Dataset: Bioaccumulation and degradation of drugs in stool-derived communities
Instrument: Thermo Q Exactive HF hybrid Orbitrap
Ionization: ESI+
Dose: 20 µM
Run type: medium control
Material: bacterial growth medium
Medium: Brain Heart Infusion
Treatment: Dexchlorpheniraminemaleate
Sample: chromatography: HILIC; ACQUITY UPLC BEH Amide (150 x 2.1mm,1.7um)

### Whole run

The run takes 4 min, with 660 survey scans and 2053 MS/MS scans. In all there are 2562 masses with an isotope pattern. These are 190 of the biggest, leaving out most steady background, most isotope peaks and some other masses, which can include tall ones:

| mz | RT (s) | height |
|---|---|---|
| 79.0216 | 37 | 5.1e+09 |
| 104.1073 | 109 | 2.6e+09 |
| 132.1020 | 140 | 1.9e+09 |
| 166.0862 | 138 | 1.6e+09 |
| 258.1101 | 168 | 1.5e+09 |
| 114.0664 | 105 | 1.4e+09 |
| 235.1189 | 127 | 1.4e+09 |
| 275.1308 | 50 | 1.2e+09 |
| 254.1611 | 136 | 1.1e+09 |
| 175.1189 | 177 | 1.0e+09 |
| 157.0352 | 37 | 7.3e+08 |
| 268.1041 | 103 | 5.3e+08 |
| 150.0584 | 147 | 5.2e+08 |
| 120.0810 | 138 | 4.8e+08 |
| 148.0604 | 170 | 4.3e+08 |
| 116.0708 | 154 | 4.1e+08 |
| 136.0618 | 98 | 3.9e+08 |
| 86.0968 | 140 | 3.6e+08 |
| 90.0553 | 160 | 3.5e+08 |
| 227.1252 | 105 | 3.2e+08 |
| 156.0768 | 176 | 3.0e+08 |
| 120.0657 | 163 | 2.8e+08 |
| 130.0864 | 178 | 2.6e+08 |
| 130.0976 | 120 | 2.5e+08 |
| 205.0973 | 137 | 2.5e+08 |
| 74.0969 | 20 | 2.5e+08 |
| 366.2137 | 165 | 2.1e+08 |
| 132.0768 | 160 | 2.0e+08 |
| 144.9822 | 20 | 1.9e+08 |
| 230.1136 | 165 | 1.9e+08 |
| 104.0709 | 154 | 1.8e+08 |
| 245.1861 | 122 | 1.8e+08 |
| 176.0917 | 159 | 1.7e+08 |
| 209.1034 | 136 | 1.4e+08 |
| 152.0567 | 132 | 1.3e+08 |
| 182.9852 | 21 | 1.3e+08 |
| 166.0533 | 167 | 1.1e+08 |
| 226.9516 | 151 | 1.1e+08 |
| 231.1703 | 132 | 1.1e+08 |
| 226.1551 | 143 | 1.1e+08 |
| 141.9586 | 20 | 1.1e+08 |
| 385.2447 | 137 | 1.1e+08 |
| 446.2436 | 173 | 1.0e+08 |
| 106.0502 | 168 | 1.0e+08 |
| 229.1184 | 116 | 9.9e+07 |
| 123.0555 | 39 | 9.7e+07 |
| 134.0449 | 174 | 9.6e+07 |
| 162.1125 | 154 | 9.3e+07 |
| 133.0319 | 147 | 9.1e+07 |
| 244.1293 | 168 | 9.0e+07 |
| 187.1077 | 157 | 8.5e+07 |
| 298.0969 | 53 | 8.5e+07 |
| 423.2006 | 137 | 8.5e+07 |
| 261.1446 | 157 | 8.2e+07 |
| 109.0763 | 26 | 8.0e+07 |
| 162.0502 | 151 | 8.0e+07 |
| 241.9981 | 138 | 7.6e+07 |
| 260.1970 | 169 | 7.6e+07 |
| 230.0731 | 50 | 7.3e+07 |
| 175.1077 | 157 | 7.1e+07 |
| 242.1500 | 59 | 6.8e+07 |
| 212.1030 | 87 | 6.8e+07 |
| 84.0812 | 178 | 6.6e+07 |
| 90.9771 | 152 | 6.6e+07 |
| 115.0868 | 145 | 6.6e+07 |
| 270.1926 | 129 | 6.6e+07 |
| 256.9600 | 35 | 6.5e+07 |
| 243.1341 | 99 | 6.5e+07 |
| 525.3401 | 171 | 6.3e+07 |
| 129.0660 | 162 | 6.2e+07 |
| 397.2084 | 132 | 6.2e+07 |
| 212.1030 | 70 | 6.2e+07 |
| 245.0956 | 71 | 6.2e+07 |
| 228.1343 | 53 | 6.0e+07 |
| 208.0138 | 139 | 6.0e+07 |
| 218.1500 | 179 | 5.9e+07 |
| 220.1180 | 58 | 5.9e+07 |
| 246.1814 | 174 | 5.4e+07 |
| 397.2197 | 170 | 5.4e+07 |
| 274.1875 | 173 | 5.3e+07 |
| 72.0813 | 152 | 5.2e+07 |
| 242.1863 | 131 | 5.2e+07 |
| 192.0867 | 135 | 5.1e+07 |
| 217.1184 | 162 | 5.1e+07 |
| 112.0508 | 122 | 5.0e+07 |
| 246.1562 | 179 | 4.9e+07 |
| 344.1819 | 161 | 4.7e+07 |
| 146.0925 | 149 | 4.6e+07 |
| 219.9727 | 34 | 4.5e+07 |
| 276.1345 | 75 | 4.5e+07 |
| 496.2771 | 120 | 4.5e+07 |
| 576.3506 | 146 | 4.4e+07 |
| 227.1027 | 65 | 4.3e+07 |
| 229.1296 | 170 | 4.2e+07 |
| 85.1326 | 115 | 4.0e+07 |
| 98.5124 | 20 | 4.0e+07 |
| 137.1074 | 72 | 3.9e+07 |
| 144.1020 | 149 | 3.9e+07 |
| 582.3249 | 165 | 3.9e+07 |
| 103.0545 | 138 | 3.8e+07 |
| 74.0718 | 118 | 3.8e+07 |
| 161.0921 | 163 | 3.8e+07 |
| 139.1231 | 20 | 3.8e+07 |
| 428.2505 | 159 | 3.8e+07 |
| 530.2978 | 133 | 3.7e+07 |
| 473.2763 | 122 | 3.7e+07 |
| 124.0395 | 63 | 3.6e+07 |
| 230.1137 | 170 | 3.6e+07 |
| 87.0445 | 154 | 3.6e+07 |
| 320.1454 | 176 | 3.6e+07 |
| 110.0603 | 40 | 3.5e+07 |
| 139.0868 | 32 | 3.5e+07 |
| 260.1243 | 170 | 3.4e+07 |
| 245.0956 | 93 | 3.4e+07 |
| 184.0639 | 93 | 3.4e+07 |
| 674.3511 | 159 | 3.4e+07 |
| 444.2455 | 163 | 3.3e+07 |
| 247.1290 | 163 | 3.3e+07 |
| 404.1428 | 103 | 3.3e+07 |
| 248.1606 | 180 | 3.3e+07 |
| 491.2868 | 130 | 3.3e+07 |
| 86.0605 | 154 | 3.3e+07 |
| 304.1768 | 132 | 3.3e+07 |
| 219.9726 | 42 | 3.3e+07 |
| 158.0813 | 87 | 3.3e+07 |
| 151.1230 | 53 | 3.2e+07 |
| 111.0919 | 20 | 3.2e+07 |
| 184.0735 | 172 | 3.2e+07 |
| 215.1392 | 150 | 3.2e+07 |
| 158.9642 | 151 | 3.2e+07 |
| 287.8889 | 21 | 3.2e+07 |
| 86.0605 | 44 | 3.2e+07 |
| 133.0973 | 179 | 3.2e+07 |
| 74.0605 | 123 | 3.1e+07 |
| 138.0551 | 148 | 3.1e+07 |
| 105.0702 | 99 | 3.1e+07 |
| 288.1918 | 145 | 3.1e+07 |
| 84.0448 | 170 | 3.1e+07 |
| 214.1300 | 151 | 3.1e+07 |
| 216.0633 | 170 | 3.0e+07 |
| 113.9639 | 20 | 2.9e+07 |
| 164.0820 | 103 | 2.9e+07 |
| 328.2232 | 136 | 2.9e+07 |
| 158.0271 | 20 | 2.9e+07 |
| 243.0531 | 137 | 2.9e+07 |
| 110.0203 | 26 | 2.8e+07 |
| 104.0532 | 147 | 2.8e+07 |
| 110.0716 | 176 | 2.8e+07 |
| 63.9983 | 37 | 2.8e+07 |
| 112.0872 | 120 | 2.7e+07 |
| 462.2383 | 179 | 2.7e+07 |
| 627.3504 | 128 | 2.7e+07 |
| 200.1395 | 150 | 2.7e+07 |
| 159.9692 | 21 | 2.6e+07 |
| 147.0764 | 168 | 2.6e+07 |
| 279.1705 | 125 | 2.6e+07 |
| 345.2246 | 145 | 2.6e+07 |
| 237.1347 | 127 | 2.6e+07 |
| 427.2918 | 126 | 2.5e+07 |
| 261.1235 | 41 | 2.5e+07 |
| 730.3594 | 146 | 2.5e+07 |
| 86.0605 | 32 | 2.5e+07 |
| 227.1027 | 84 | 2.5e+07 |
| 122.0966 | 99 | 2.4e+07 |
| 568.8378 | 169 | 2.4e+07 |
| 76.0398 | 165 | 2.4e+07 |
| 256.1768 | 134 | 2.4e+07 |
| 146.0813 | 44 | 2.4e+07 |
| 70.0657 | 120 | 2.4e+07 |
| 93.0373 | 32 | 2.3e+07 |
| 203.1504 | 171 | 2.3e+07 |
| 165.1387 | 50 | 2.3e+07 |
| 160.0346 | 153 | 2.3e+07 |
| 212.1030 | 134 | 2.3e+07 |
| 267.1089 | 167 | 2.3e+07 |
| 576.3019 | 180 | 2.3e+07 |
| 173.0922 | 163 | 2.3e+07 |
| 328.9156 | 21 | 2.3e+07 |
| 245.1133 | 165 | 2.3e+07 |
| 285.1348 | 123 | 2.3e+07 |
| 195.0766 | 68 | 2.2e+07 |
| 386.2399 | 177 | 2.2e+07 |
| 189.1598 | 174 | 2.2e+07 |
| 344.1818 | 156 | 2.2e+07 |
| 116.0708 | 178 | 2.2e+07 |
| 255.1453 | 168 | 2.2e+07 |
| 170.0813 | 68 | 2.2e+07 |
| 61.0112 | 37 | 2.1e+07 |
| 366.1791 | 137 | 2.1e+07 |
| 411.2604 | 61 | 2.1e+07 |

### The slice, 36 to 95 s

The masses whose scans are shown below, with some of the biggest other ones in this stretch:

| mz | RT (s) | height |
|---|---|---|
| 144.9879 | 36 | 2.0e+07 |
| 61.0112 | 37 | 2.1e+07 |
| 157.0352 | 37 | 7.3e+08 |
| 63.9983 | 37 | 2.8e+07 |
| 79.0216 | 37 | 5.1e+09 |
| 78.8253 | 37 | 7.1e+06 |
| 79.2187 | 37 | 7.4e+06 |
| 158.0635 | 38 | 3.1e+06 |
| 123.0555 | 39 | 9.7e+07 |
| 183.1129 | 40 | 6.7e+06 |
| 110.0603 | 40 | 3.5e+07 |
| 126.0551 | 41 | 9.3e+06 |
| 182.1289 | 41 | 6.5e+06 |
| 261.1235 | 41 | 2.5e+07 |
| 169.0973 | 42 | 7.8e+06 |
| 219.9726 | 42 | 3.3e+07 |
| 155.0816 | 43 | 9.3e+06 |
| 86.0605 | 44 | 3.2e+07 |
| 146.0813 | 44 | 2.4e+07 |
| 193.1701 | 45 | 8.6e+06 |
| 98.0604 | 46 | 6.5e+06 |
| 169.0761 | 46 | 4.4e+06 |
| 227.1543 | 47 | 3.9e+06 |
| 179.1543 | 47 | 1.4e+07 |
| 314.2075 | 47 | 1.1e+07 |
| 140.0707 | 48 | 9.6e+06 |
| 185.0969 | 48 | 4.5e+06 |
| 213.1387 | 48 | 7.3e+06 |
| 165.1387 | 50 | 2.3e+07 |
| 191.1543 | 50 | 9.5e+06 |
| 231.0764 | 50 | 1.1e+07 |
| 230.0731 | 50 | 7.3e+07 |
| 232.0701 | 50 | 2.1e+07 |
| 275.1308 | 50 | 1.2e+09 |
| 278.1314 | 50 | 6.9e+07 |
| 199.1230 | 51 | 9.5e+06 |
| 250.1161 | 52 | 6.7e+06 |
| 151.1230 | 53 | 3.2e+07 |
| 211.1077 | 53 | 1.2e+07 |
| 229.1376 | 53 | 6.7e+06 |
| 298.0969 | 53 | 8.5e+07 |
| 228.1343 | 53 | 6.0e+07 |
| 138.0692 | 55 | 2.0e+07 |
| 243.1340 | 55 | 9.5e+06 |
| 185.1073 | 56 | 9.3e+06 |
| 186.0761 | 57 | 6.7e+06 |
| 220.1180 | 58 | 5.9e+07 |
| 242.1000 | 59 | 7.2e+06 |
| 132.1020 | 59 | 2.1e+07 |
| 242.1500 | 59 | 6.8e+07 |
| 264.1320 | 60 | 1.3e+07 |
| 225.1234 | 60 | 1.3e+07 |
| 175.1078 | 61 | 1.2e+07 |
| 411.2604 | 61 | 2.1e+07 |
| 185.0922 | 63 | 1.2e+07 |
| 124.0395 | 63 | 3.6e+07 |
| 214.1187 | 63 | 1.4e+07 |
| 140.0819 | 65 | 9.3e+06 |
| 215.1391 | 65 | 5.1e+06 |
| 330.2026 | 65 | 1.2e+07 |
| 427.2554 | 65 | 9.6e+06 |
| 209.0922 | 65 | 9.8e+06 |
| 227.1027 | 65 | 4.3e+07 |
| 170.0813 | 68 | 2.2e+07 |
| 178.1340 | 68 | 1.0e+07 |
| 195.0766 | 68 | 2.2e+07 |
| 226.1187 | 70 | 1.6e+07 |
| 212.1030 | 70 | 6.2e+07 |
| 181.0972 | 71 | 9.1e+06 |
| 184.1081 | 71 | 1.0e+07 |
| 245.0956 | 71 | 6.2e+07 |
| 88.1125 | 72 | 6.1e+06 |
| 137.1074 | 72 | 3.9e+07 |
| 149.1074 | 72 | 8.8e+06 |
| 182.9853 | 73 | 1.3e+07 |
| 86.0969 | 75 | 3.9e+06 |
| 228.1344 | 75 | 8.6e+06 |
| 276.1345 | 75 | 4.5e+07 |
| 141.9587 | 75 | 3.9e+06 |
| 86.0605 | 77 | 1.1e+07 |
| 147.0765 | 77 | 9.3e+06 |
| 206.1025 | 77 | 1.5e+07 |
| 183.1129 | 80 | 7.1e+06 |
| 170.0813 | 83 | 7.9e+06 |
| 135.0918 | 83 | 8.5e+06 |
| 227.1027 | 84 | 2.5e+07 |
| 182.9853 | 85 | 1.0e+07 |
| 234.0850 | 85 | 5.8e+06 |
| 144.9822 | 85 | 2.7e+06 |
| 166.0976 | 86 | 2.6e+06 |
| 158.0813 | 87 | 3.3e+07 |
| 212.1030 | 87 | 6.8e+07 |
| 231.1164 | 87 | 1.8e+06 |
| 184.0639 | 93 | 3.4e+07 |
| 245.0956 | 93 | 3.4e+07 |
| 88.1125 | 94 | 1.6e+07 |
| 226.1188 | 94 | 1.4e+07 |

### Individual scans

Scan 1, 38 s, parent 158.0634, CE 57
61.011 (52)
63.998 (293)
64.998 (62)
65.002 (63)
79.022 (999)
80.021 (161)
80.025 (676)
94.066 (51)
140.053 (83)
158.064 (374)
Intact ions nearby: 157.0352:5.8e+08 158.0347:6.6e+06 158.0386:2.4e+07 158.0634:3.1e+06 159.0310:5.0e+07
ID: Best ion formula, uncertain: C7H12NOS+. (p = 0.76) The spectrum may be mixed.
Peaks:
61.011 = C2H5S+ (C5H7NO lost)
79.022 = C2H7OS+ (C5H5N lost)
80.025 = C5H4O+•
94.066 = C6H8N+ (CH4OS lost)
140.053 = C7H10NS+ (H2O lost)
158.064 = C7H12NOS+ (precursor)

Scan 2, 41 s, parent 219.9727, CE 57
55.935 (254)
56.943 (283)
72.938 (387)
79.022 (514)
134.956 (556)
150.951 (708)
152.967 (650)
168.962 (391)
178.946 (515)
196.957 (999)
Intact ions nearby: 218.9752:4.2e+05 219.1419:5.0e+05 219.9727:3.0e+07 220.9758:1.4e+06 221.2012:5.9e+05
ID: Reads as inorganic or metal-containing ion. (p = 0.80)

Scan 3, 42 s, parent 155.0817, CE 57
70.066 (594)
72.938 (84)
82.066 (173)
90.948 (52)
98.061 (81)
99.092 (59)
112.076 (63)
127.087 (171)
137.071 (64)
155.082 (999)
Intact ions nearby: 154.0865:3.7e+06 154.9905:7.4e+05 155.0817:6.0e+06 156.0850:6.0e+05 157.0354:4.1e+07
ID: [M+H]+ of C7H10N2O2; probably Cyclo-prolylglycine, O=C1NCC(=O)N2CCCC12 or a near isomer. (p = 0.79).
Peaks:
70.066 = C4H8N+ (C3H3NO2 lost)
82.066 = C5H8N+ (C2H3NO2 lost)
98.061 = C5H8NO+ (C2H3NO lost)
99.092 = C5H11N2+ (C2O2 lost)
112.076 = C6H10NO+ (HNCO lost)
127.087 = C6H11N2O+ (CO lost)
137.071 = C7H9N2O+ (H2O lost)
155.082 = C7H11N2O2+ (precursor)

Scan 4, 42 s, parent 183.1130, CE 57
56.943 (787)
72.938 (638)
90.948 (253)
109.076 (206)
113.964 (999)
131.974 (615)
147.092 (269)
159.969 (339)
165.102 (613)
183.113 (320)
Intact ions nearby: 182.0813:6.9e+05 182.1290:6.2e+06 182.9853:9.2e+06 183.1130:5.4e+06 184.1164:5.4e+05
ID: Reads as inorganic or metal-containing ion. (p = 0.80) The spectrum may be mixed.

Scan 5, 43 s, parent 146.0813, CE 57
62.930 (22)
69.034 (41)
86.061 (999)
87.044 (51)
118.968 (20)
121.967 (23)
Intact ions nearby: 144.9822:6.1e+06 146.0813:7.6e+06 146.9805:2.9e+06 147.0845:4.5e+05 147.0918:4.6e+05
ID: Likely 4-acetamidobutanoate, CC(=O)NCCCC(=O)O (C6H11NO3, [M+H]+). (p = 0.76).
Chance of each structure for C6H11NO3 [M+H]+:
4-acetamidobutanoate, CC(=O)NCCCC(=O)O, p=76%
none of these, p=24%
Peaks:
69.034 = C4H5O+ (C2H7NO2 lost)
86.061 = C4H8NO+ from *CCNC(C)=O
87.044 = C4H7O2+ from *CCCC(=O)O

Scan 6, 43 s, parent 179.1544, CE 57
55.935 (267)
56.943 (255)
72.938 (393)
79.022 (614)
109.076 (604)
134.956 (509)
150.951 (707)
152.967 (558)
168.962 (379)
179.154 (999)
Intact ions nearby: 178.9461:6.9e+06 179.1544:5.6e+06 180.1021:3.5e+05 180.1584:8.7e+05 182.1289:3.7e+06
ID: Best ion formula, uncertain: C11H19N2+. Much of the strong signal is not assigned to this ion. The spectrum may be mixed.

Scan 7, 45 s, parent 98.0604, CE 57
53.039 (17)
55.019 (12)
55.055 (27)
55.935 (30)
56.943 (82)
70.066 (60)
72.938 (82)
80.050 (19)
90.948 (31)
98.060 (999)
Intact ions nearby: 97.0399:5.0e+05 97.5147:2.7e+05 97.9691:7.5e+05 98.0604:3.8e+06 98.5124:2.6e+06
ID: The ion is C5H8NO+.

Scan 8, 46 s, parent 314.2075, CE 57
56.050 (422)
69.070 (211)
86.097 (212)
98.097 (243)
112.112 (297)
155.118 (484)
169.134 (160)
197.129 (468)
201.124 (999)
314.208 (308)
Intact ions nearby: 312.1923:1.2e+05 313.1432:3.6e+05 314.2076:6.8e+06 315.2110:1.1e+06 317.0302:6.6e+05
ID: Likely formula C15H27N3O4 ([M+H]+, ion C15H28N3O4+). (p = 0.79). Likely class: Carboxylic acids and derivatives.
Peaks:
56.050 = C3H6N+
69.070 = C5H9+
86.097 = C5H12N+
98.097 = C6H12N+
112.112 = C7H14N+
155.118 = C8H15N2O+ (C7H13NO3 lost)
169.134 = C9H17N2O+ (C6H11NO3 lost)
197.129 = C10H17N2O2+ (C5H11NO2 lost)
201.124 = C9H17N2O3+ (C6H11NO lost)
314.208 = C15H28N3O4+ (precursor)

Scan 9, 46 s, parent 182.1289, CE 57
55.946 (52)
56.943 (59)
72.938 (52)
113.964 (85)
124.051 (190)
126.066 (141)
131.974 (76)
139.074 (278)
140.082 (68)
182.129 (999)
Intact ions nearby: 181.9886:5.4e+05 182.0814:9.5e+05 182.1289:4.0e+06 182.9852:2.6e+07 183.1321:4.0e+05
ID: Likely formula C9H15N3O ([M+H]+, ion C9H16N3O+). (p = 0.85).
Peaks:
124.051 = C5H6N3O+ (C4H10 lost)
126.066 = C5H8N3O+ (C4H8 lost)
139.074 = C6H9N3O+•
140.082 = C6H10N3O+ (C3H6 lost)
182.129 = C9H16N3O+ (precursor)

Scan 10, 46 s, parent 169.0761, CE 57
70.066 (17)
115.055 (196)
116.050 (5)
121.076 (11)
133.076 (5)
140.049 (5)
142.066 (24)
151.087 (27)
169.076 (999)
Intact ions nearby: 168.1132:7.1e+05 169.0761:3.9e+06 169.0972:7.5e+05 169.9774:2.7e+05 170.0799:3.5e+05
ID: Tentatively Norharman, c1ccc2c(c1)[nH]c1cnccc12 or a related isomer (C11H8N2, [M+H]+). (p = 0.54). Likely class: Indoles and derivatives.
Chance of each structure for C11H8N2 [M+H]+:
Norharman, c1ccc2c(c1)[nH]c1cnccc12, p=38%
5-Carboline, c1ccc2c(c1)[nH]c1ccncc12, p=4%
none of these, p=58%
Peaks:
115.055 = C9H7+ (C2H2N2 lost)
142.066 = C10H8N+ (HCN lost)
169.076 = C11H9N2+ (precursor)

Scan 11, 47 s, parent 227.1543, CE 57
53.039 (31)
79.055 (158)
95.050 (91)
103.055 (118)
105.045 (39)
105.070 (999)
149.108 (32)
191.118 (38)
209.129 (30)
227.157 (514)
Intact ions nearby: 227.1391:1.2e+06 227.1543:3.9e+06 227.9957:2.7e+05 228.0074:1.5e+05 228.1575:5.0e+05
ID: Small ions: 105.070 C8H9+, 103.055 C8H7+, 79.055 C6H7+. No formula scored well. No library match.

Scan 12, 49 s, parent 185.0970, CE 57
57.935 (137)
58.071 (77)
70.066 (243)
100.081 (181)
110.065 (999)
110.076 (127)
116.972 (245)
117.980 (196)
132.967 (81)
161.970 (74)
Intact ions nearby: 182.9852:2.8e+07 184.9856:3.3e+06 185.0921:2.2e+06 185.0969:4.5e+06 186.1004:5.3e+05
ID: Losses from the precursor: C2H5NO2 to 110.065. No formula scored well. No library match. The spectrum may be mixed.

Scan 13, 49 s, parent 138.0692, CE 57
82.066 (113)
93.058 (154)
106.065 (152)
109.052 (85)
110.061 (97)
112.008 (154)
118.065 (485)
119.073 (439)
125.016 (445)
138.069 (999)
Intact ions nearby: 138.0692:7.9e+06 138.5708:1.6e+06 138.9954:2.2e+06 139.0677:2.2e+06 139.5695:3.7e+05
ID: No formula scored well. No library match.

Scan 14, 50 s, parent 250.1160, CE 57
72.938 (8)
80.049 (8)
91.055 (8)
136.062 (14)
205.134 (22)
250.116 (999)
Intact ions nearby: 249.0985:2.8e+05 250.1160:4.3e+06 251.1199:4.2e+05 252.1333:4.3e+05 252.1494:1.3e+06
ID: The ion is C10H17N3NaO3+. This ion alone may not settle the call.

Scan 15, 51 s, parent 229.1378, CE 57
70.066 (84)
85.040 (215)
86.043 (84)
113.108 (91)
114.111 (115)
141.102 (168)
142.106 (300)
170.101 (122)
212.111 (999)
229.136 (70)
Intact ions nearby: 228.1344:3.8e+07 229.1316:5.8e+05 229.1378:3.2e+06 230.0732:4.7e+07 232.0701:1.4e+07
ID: The ion is C10H18N3O3+. What was isolated is the M+1 isotope of that ion.

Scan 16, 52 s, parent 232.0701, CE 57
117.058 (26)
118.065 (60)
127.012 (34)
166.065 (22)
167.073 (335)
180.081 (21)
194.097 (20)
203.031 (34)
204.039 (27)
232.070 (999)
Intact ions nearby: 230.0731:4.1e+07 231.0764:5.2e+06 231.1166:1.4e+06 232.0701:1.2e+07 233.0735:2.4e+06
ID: The ion is C14H13ClN+. What was isolated is the M+2 isotope of that ion. (p = 0.98)

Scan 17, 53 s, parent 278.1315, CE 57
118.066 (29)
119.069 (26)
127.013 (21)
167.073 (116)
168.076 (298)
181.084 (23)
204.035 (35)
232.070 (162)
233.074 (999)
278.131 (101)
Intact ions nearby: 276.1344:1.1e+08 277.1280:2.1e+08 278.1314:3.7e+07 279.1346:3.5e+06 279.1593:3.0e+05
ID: The ion is C14H18N3O3+. What was isolated is the M+2 isotope of that ion.

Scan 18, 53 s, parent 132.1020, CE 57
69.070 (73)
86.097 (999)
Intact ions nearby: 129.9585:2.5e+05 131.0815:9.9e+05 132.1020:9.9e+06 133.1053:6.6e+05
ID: Tentatively Isoleucine, CCC(C)C(N)C(=O)O or a related isomer (C6H13NO2, [M+H]+). (p = 0.53). Likely class: Carboxylic acids and derivatives.
Peaks:
69.070 = C5H9+ (CH5NO2 lost)
86.097 = C5H12N+ (CH2O2 lost)

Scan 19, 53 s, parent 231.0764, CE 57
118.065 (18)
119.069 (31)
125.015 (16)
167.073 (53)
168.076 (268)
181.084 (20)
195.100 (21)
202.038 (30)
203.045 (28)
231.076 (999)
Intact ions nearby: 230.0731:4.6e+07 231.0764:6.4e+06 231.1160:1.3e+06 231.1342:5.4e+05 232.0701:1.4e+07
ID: The ion is C14H13ClN+. What was isolated is the M+1 isotope of that ion.

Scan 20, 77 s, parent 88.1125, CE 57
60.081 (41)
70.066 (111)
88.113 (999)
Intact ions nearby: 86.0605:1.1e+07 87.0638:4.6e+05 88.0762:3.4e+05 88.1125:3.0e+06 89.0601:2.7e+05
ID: Likely formula C5H13N ([M+H]+, ion C5H14N+).

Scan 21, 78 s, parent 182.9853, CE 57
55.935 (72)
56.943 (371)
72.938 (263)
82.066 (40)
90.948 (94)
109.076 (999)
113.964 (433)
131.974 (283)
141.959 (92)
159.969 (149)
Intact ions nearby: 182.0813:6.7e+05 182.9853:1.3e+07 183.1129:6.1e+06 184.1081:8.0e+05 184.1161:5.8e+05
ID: Reads as inorganic or metal-containing ion. (p = 0.80)

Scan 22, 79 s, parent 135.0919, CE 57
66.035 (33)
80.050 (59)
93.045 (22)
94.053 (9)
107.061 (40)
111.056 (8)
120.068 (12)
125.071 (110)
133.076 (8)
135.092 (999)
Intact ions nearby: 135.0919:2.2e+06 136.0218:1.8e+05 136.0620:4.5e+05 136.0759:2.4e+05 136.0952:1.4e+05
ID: Likely formula C8H10N2 ([M+H]+, ion C8H11N2+). (p = 0.81).
Chance of each structure for C8H10N2 [M+H]+:
5,6,7,8-tetrahydroquinoxaline, c1cnc2c(n1)CCCC2, p=12%
2-Allyl-6-methylpyrazine, C=CCc1cncc(C)n1, p=6%
none of these, p=82%
Peaks:
66.035 = C4H4N+ (C4H7N lost)
80.050 = C5H6N+ (C3H5N lost)
93.045 = C5H5N2+ (C3H6 lost)
107.061 = C6H7N2+ (C2H4 lost)
120.068 = C7H8N2+•
135.092 = C8H11N2+ (precursor)

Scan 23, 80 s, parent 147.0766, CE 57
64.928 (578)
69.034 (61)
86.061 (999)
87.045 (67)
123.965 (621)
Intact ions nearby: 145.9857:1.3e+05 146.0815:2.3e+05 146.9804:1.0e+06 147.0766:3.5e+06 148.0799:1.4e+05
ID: Tentatively 4-Ureido-butyric acid, NC(=O)NCCCC(=O)O (C5H10N2O3, [M+H]+). Much of the strong signal is not assigned to this ion.

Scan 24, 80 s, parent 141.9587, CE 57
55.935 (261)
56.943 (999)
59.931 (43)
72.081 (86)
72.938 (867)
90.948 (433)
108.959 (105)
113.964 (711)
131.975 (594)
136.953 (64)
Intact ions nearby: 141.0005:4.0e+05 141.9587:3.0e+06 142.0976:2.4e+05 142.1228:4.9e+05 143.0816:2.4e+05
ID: Reads as inorganic or metal-containing ion. (p = 0.80)

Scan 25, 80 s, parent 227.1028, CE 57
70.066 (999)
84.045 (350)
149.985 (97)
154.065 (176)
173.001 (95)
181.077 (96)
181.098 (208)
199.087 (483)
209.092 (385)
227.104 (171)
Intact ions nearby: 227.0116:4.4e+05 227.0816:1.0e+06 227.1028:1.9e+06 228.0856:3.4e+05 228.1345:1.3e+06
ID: Tentatively Cyclo(Pro-Glu), O=C(O)CCC1NC(=O)C2CCCN2C1=O or a related isomer (C10H14N2O4, [M+H]+). (p = 0.57). Likely class: Carboxylic acids and derivatives.
Peaks:
70.066 = C4H8N+ (C6H7NO4 lost)
84.045 = C4H6NO+ (C6H9NO3 lost)
181.098 = C9H13N2O2+ (CH2O2 lost)
209.092 = C10H13N2O3+ (H2O lost)
227.104 = C10H15N2O4+ (precursor)

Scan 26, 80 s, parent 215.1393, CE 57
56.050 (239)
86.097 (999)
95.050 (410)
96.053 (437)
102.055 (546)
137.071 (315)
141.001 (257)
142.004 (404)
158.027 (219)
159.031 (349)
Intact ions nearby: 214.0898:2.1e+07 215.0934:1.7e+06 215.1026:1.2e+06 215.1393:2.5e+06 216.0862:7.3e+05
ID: Likely formula C10H18N2O3 ([M+H]+, ion C10H19N2O3+). (p = 0.72) Likely class: Carboxylic acids and derivatives. The spectrum may be mixed.
Peaks:
56.050 = C3H6N+ (C7H13NO3 lost)
86.097 = C5H12N+ (C5H7NO3 lost)
95.050 = C6H7O+ (C4H12N2O2 lost)
102.055 = C4H8NO2+ (C6H11NO lost)
137.071 = C7H9N2O+

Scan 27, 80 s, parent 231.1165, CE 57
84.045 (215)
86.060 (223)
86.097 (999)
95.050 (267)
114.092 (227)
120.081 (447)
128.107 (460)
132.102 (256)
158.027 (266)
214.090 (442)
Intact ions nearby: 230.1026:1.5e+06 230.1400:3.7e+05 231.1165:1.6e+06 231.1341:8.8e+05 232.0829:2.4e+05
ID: Best ion formula, uncertain: C10H19N2O2S+. (p = 0.89).
Peaks:
84.045 = C4H6NO+ (C6H13NOS lost)
86.060 = C4H8NO+ (C6H11NOS lost)
86.097 = C5H12N+ (C5H7NO2S lost)
95.050 = C6H7O+ (C4H12N2OS lost)
114.092 = C6H12NO+ (C4H7NOS lost)
120.081 = C8H10N+
128.107 = C7H14NO+ (C3H5NOS lost)
132.102 = C6H14NO2+ (C4H5NS lost)
158.027 = C6H8NO2S+ (C4H11N lost)
214.090 = C10H16NO2S+ (NH3 lost)

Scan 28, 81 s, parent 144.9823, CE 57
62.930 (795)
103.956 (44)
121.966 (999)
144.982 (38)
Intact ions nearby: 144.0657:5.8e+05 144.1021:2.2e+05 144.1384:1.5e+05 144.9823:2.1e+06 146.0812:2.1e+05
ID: Reads as inorganic or metal-containing ion. (p = 0.80)

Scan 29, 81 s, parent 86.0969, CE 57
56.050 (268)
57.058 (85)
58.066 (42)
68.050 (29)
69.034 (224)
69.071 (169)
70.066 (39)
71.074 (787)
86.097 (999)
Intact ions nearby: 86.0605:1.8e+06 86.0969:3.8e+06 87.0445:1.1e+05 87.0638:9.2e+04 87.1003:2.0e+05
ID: Best ion formula, uncertain: C5H12N+. (p = 0.84).
Chance of each structure:
n,n,n-trimethylethenaminium, C=C[N+](C)(C)C as [M]+, p=17%
diethyl(methanidylidene)azanium, [CH-]=[N+](CC)CC as [M+H]+, p=7%
N-ethenyl-N-methylethanamine, C=CN(C)CC as [M+H]+, p=3%
none of these, p=73%
Peaks:
56.050 = C3H6N+ (C2H6 lost)
58.066 = C3H8N+ (C2H4 lost)
69.071 = C5H9+ (NH3 lost)
70.066 = C4H8N+ (CH4 lost)
86.097 = C5H12N+ (precursor)

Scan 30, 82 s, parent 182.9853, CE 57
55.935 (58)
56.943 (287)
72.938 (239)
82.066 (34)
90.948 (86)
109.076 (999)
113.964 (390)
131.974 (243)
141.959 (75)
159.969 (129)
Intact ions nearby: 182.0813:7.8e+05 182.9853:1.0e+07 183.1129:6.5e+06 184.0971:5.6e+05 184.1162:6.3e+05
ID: Reads as inorganic or metal-containing ion. (p = 0.80)

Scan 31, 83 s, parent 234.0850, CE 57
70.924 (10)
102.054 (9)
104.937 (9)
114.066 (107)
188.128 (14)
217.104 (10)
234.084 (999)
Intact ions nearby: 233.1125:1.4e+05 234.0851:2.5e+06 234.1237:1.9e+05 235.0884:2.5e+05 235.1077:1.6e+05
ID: Best ion formula, uncertain: C9H13N3NaO3+. This ion alone may not settle the call. (p = 0.88).
Peaks:
114.066 = C4H8N3O+ (C5H5NaO2 lost)
234.084 = C9H13N3NaO3+ (precursor)

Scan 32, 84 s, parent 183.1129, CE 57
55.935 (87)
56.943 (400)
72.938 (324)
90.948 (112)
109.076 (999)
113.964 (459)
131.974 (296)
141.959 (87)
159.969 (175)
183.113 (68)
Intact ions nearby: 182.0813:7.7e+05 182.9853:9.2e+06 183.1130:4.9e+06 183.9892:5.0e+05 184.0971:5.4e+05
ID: Reads as inorganic or metal-containing ion. This scan alone may not settle the call. (p = 0.78) The spectrum may be mixed.

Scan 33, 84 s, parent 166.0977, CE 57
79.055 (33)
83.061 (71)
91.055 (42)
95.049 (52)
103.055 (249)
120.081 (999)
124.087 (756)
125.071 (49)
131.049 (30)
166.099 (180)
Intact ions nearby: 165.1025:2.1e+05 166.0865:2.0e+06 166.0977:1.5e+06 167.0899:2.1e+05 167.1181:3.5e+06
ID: Likely formula C8H11N3O ([M+H]+, ion C8H12N3O+). The spectrum may be mixed.

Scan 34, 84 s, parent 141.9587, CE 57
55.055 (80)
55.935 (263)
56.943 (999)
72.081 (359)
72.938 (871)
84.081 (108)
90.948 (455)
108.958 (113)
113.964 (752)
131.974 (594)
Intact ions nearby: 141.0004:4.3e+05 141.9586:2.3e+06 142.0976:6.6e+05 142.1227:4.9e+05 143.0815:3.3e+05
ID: Reads as inorganic or metal-containing ion. (p = 0.80)

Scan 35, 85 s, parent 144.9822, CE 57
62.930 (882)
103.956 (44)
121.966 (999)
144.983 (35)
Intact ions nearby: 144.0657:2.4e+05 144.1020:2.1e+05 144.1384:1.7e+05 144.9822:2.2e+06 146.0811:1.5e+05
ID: Reads as inorganic or metal-containing ion. (p = 0.80)

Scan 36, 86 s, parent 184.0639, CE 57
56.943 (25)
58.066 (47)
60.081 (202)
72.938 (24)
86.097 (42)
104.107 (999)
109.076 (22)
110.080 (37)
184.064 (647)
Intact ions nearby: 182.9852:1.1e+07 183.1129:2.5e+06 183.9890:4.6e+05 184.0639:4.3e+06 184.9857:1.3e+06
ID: Likely choline sulfate, C[N+](C)(C)CCOS(=O)(=O)[O-] (C5H13NO4S, [M+H]+). (p = 0.82). Likely class: Organic sulfuric acids and derivatives.
Chance of each structure for C5H13NO4S [M+H]+:
choline sulfate, C[N+](C)(C)CCOS(=O)(=O)[O-], p=82%
none of these, p=18%
Peaks:
58.066 = C3H8N+ dimethyliminium
60.081 = C3H10N+ protonated trimethylamine
86.097 = C5H12N+ (H2O4S lost)
104.107 = C5H14NO+ choline
184.064 = C5H14NO4S+ (precursor)

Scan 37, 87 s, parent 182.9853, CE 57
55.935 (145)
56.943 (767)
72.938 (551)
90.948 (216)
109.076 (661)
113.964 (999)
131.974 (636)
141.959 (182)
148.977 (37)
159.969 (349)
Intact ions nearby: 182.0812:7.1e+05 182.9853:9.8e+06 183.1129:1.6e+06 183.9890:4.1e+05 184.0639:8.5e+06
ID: Reads as inorganic or metal-containing ion. (p = 0.80)

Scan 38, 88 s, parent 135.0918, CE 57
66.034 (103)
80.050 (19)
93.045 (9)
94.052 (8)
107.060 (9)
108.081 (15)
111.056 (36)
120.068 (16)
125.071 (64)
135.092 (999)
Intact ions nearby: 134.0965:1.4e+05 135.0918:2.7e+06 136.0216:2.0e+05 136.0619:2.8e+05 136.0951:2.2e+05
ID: Likely formula C8H10N2 ([M+H]+, ion C8H11N2+). (p = 0.83).
Chance of each structure for C8H10N2 [M+H]+:
5,6,7,8-tetrahydroquinoxaline, c1cnc2c(n1)CCCC2, p=13%
2-Allyl-6-methylpyrazine, C=CCc1cncc(C)n1, p=6%
none of these, p=81%
Peaks:
66.034 = C4H4N+ (C4H7N lost)
80.050 = C5H6N+ (C3H5N lost)
93.045 = C5H5N2+ (C3H6 lost)
107.060 = C6H7N2+ (C2H4 lost)
108.081 = C7H10N+ (HCN lost)
120.068 = C7H8N2+•
135.092 = C8H11N2+ (precursor)

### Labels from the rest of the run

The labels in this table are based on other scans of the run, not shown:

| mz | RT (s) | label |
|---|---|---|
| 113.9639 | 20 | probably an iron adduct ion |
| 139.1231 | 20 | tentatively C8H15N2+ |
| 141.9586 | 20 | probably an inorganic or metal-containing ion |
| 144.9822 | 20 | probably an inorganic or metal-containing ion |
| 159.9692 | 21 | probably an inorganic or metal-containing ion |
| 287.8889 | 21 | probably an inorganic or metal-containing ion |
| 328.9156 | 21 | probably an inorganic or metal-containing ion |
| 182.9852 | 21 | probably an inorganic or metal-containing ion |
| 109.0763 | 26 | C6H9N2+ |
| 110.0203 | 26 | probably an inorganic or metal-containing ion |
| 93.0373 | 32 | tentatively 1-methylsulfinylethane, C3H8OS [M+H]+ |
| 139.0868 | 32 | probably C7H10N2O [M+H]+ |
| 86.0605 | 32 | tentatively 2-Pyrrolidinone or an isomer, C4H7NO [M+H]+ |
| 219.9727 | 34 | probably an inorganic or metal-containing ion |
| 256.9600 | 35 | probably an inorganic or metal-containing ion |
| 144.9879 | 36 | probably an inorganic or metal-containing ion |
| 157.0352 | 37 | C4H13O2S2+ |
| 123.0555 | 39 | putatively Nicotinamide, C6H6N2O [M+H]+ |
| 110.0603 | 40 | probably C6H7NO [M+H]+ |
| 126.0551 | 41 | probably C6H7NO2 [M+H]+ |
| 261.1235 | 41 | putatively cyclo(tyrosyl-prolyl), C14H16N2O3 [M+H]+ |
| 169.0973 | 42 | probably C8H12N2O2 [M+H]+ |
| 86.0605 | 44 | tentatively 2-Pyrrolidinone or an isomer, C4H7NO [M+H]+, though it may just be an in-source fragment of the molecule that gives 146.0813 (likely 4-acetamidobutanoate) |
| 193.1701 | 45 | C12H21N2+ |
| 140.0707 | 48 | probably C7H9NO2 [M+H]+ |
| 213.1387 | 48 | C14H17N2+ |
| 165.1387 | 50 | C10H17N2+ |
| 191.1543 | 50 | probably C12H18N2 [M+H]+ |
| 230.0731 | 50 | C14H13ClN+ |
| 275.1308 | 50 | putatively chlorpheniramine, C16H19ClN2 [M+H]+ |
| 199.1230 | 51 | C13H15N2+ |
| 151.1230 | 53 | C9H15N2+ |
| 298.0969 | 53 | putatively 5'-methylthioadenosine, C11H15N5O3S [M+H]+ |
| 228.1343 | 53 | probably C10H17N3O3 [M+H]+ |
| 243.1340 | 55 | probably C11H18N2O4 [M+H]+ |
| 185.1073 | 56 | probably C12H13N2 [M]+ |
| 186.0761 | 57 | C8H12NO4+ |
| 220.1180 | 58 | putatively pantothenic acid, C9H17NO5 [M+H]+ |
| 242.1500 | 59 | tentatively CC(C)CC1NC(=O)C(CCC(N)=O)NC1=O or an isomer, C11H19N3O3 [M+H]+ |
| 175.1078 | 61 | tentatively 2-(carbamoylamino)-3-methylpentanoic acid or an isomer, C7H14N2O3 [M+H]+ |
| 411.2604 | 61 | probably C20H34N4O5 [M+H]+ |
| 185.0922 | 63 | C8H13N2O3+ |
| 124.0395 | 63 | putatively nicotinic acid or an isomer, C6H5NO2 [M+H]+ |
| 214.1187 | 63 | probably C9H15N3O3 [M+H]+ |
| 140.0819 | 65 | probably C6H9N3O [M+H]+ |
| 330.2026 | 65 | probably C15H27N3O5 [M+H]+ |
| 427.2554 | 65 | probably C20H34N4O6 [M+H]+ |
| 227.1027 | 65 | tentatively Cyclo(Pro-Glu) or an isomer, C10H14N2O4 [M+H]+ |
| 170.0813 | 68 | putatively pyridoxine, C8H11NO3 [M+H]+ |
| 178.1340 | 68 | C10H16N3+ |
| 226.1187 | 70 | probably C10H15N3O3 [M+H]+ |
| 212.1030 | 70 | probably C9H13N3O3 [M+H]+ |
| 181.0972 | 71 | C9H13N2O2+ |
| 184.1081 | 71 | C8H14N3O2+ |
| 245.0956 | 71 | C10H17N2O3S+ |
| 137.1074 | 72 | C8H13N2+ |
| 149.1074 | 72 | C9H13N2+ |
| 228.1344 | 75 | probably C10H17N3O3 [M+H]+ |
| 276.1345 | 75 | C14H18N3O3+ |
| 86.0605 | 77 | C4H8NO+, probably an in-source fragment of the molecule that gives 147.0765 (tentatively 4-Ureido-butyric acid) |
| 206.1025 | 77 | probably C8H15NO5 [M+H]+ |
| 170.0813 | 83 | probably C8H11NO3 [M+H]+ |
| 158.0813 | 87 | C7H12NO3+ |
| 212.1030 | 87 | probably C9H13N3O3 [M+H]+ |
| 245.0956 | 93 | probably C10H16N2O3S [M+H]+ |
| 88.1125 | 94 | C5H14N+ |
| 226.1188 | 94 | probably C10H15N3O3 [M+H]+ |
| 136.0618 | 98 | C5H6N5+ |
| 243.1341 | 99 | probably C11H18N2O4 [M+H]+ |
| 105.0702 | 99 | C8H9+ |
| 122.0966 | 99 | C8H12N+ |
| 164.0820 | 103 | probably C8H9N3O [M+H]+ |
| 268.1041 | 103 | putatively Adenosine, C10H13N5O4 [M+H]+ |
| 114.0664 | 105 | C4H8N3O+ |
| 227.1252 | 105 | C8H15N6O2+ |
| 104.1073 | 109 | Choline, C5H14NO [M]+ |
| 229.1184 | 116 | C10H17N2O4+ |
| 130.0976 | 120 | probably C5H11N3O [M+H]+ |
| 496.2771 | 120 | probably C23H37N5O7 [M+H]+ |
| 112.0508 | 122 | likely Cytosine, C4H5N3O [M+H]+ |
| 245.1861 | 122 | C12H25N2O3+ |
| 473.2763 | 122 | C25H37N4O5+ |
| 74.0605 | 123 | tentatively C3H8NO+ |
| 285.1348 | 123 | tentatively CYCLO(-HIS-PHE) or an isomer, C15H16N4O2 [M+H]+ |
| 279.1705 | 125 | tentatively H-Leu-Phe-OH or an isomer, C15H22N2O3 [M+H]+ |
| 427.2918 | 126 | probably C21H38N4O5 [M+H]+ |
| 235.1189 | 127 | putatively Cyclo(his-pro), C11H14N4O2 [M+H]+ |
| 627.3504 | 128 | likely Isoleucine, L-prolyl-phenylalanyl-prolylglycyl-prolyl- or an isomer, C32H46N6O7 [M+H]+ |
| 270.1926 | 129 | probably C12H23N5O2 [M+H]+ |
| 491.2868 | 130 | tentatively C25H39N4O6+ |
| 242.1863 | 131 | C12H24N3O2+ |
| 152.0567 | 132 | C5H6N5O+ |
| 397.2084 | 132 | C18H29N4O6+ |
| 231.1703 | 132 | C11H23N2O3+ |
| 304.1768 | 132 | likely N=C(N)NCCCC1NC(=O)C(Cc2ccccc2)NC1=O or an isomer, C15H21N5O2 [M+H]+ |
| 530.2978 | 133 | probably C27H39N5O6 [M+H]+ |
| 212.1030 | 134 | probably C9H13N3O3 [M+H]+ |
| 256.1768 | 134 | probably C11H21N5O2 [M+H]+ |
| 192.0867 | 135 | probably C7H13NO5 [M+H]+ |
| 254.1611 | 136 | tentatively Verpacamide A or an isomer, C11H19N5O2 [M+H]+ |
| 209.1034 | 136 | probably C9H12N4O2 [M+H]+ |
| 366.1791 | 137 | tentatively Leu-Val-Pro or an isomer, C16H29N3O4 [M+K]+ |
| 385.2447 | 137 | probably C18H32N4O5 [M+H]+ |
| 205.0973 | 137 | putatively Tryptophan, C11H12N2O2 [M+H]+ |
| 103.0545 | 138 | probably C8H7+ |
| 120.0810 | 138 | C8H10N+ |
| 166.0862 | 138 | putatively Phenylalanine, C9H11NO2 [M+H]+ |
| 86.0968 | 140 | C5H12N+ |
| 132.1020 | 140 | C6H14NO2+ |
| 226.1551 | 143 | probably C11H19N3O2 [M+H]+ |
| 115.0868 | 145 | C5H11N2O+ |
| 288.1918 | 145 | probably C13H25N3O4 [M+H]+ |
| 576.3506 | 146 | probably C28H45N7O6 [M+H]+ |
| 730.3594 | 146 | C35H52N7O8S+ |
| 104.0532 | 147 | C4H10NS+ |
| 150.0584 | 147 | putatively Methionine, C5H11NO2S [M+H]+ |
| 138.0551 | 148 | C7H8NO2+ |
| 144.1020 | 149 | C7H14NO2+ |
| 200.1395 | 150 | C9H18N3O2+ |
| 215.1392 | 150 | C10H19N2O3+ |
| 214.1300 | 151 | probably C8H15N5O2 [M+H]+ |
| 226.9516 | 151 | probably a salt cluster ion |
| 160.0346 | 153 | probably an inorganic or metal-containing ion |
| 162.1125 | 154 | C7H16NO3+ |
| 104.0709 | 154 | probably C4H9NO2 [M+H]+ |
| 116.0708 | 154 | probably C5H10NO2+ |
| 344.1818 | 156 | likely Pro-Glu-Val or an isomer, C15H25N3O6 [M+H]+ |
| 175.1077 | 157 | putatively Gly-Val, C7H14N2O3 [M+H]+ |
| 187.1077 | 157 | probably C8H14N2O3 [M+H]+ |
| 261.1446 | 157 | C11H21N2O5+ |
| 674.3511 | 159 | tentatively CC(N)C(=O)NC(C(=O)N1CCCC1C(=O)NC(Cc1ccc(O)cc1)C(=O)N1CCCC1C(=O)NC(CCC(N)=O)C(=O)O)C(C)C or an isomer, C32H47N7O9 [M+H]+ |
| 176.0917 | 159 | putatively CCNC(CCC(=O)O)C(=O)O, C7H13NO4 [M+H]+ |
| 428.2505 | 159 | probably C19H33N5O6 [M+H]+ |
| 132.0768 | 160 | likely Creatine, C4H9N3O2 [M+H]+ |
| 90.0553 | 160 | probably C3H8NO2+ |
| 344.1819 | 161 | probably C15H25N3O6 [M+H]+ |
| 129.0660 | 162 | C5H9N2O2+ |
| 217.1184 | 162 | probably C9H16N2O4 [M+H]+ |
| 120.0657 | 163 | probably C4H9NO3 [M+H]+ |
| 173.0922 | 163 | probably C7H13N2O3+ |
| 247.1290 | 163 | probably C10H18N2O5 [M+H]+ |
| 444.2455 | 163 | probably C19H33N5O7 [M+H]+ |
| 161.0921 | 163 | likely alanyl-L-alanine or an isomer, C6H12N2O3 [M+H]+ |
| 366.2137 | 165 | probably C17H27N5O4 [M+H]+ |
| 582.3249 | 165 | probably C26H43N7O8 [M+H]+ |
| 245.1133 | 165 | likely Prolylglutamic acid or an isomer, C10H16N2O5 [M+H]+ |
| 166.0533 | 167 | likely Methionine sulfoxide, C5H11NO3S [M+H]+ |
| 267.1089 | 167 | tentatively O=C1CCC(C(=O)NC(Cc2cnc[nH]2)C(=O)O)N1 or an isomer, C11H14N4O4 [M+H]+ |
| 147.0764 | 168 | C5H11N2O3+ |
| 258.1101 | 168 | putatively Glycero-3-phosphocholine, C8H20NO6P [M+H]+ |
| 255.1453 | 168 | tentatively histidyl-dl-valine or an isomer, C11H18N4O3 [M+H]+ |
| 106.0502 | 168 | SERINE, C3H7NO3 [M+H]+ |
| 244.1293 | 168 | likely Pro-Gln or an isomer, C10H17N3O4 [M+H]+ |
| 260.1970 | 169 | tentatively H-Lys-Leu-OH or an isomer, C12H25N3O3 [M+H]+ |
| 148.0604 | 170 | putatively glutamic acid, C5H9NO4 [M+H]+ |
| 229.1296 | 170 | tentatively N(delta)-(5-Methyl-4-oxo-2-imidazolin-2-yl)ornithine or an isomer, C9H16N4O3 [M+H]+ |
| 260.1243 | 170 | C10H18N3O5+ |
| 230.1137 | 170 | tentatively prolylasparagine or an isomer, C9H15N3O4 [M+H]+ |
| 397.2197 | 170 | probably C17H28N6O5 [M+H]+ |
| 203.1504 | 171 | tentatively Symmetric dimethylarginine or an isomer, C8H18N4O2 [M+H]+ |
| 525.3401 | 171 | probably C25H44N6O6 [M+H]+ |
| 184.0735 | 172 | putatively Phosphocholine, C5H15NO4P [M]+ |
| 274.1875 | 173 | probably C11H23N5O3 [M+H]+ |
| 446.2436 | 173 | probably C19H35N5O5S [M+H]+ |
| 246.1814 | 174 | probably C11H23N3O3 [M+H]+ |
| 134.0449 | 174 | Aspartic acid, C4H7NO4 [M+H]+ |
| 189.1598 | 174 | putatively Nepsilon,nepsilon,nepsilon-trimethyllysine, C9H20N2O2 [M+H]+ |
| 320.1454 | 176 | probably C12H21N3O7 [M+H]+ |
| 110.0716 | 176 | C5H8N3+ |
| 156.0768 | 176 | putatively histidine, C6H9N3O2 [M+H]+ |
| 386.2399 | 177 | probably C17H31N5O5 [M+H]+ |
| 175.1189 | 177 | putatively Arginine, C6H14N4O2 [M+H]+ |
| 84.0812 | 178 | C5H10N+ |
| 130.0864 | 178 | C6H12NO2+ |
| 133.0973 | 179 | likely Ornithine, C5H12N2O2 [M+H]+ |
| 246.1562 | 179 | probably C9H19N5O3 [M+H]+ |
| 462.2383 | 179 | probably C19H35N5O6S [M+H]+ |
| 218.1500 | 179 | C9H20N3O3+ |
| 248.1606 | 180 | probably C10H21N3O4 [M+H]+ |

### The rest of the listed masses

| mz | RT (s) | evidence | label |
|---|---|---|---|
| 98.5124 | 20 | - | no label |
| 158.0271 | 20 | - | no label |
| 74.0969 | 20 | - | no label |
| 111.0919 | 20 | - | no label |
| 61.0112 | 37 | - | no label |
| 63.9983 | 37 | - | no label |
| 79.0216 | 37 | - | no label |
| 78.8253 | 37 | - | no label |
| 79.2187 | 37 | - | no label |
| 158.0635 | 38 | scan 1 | tentatively C7H12NOS+ (the spectrum may be mixed) |
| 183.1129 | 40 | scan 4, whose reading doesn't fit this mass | no label |
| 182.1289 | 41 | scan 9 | probably C9H15N3O [M+H]+ |
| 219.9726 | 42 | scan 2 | probably an inorganic or metal-containing ion |
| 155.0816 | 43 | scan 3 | likely Cyclo-prolylglycine or an isomer, C7H10N2O2 [M+H]+ |
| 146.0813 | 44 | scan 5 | likely 4-acetamidobutanoate, C6H11NO3 [M+H]+ |
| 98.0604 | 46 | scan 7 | probably C5H8NO+ |
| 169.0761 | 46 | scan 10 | tentatively Norharman or an isomer, C11H8N2 [M+H]+ |
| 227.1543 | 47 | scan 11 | no label |
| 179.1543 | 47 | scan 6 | tentatively C11H19N2+ (the spectrum may be mixed) |
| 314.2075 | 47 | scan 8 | probably C15H27N3O4 [M+H]+ |
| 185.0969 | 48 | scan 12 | no label |
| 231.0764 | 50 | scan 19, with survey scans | probably an isotope peak of 230.0731 |
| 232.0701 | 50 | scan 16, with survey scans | probably an isotope peak of 230.0731 |
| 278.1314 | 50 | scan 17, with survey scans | probably an isotope peak of 275.1308 |
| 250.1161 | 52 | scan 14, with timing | probably [M+Na]+ of the molecule that gives 228.1343 (C10H17N3O3) |
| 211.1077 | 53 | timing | probably [M+H-NH3]+ of the molecule that gives 228.1343 (C10H17N3O3) |
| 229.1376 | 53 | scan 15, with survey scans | probably an isotope peak of 228.1343 |
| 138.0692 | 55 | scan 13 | no label |
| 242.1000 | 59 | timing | probably [M+Na]+ of the molecule that gives 220.1180 (putatively pantothenic acid) |
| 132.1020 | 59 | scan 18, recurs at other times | tentatively Isoleucine or an isomer, C6H13NO2 [M+H]+ (perhaps background, or a peak's tail) |
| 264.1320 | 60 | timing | probably [M+Na]+ of the molecule that gives 242.1500 (tentatively CC(C)CC1NC(=O)C(CCC(N)=O)NC1=O or an isomer) |
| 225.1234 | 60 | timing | probably [M+H-NH3]+ of the molecule that gives 242.1500 (tentatively CC(C)CC1NC(=O)C(CCC(N)=O)NC1=O or an isomer) |
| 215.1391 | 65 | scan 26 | probably C10H18N2O3 [M+H]+ (the spectrum may be mixed) |
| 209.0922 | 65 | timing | probably [M+H-H2O]+ of the molecule that gives 227.1027 (tentatively Cyclo(Pro-Glu) or an isomer) |
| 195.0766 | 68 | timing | probably [M+H-NH3]+ of the molecule that gives 212.1030 (C9H13N3O3) |
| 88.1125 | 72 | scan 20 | probably C5H13N [M+H]+ |
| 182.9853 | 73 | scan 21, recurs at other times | probably an inorganic or metal-containing ion (perhaps background, or a peak's tail) |
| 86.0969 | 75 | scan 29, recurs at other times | tentatively C5H12N+ (perhaps background, or a peak's tail) |
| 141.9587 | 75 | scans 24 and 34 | probably an inorganic or metal-containing ion |
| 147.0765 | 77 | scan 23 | tentatively 4-Ureido-butyric acid, C5H10N2O3 [M+H]+ (the spectrum may be mixed) |
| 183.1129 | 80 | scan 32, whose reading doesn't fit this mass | no label |
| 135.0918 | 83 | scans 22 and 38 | probably C8H10N2 [M+H]+ |
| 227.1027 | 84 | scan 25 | tentatively Cyclo(Pro-Glu) or an isomer, C10H14N2O4 [M+H]+ |
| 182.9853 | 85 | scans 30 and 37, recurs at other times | probably an inorganic or metal-containing ion (perhaps background, or a peak's tail) |
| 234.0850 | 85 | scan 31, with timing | probably [M+Na]+ of the molecule that gives 212.1030 (C9H13N3O3) |
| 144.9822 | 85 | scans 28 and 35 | probably an inorganic or metal-containing ion |
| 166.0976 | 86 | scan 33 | probably C8H11N3O [M+H]+ (the spectrum may be mixed) |
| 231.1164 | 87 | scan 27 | tentatively C10H19N2O2S+ |
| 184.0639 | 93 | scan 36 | likely choline sulfate, C5H13NO4S [M+H]+ |
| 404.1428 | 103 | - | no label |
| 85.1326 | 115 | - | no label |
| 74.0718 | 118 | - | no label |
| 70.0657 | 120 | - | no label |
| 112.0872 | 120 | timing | probably [M+H-H2O]+ of the molecule that gives 130.0976 (C5H11N3O) |
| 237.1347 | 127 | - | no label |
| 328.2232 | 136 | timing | probably [M+H]+ of the molecule that gives 366.1791 (tentatively Leu-Val-Pro or an isomer) |
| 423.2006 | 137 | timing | probably [M+K]+ of the molecule that gives 385.2447 (C18H32N4O5) |
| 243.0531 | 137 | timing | probably [M+K]+ of the molecule that gives 205.0973 (putatively Tryptophan) |
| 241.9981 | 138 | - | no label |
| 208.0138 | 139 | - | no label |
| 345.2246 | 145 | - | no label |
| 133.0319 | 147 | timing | probably [M+H-NH3]+ of the molecule that gives 150.0584 (putatively Methionine) |
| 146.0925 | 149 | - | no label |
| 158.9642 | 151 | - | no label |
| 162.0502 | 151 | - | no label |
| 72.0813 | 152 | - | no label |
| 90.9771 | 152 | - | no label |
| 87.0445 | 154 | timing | probably [M+H-NH3]+ of the molecule that gives 104.0709 (C4H9NO2) |
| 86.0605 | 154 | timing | probably [M+H-H2O]+ of the molecule that gives 104.0709 (C4H9NO2) |
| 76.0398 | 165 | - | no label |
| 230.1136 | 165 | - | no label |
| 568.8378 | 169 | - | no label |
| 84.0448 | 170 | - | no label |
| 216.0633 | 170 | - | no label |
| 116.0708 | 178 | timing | probably [M+H-NH3]+ of the molecule that gives 133.0973 (likely Ornithine) |
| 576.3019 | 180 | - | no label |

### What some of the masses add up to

- At 53 s, 3 masses probably come from one molecule, C10H17N3O3: 228.1343 [M+H]+, 250.1161 [M+Na]+ and 211.1077 [M+H-NH3]+.
- At 58 s, 2 masses probably come from one molecule, putatively pantothenic acid (C9H17NO5): 220.1180 [M+H]+ and 242.1000 [M+Na]+.
- At 59 s, 3 masses probably come from one molecule, tentatively CC(C)CC1NC(=O)C(CCC(N)=O)NC1=O or an isomer (C11H19N3O3): 242.1500 [M+H]+, 264.1320 [M+Na]+ and 225.1234 [M+H-NH3]+.
- At 65 s, 2 masses probably come from one molecule, tentatively Cyclo(Pro-Glu) or an isomer (C10H14N2O4): 227.1027 [M+H]+ and 209.0922 [M+H-H2O]+.
- At 70 s, 2 masses probably come from one molecule, C9H13N3O3: 212.1030 [M+H]+ and 195.0766 [M+H-NH3]+.
- At 77 s, 2 masses probably come from one molecule, tentatively 4-Ureido-butyric acid (C5H10N2O3): 147.0765 [M+H]+ and 86.0605 fragment.
- At 87 s, 2 masses probably come from one molecule, C9H13N3O3: 212.1030 [M+H]+ and 234.0850 [M+Na]+.
- At 120 s, 2 masses probably come from one molecule, C5H11N3O: 130.0976 [M+H]+ and 112.0872 [M+H-H2O]+.
- At 137 s, 2 masses probably come from one molecule, tentatively Leu-Val-Pro or an isomer (C16H29N3O4): 366.1791 [M+K]+ and 328.2232 [M+H]+.
- At 137 s, 2 masses probably come from one molecule, C18H32N4O5: 385.2447 [M+H]+ and 423.2006 [M+K]+.
- At 137 s, 2 masses probably come from one molecule, putatively Tryptophan (C11H12N2O2): 205.0973 [M+H]+ and 243.0531 [M+K]+.
- At 147 s, 2 masses probably come from one molecule, putatively Methionine (C5H11NO2S): 150.0584 [M+H]+ and 133.0319 [M+H-NH3]+.
- At 154 s, 3 masses probably come from one molecule, C4H9NO2: 104.0709 [M+H]+, 86.0605 [M+H-H2O]+ and 87.0445 [M+H-NH3]+.
- At 179 s, 2 masses probably come from one molecule, likely Ornithine (C5H12N2O2): 133.0973 [M+H]+ and 116.0708 [M+H-NH3]+.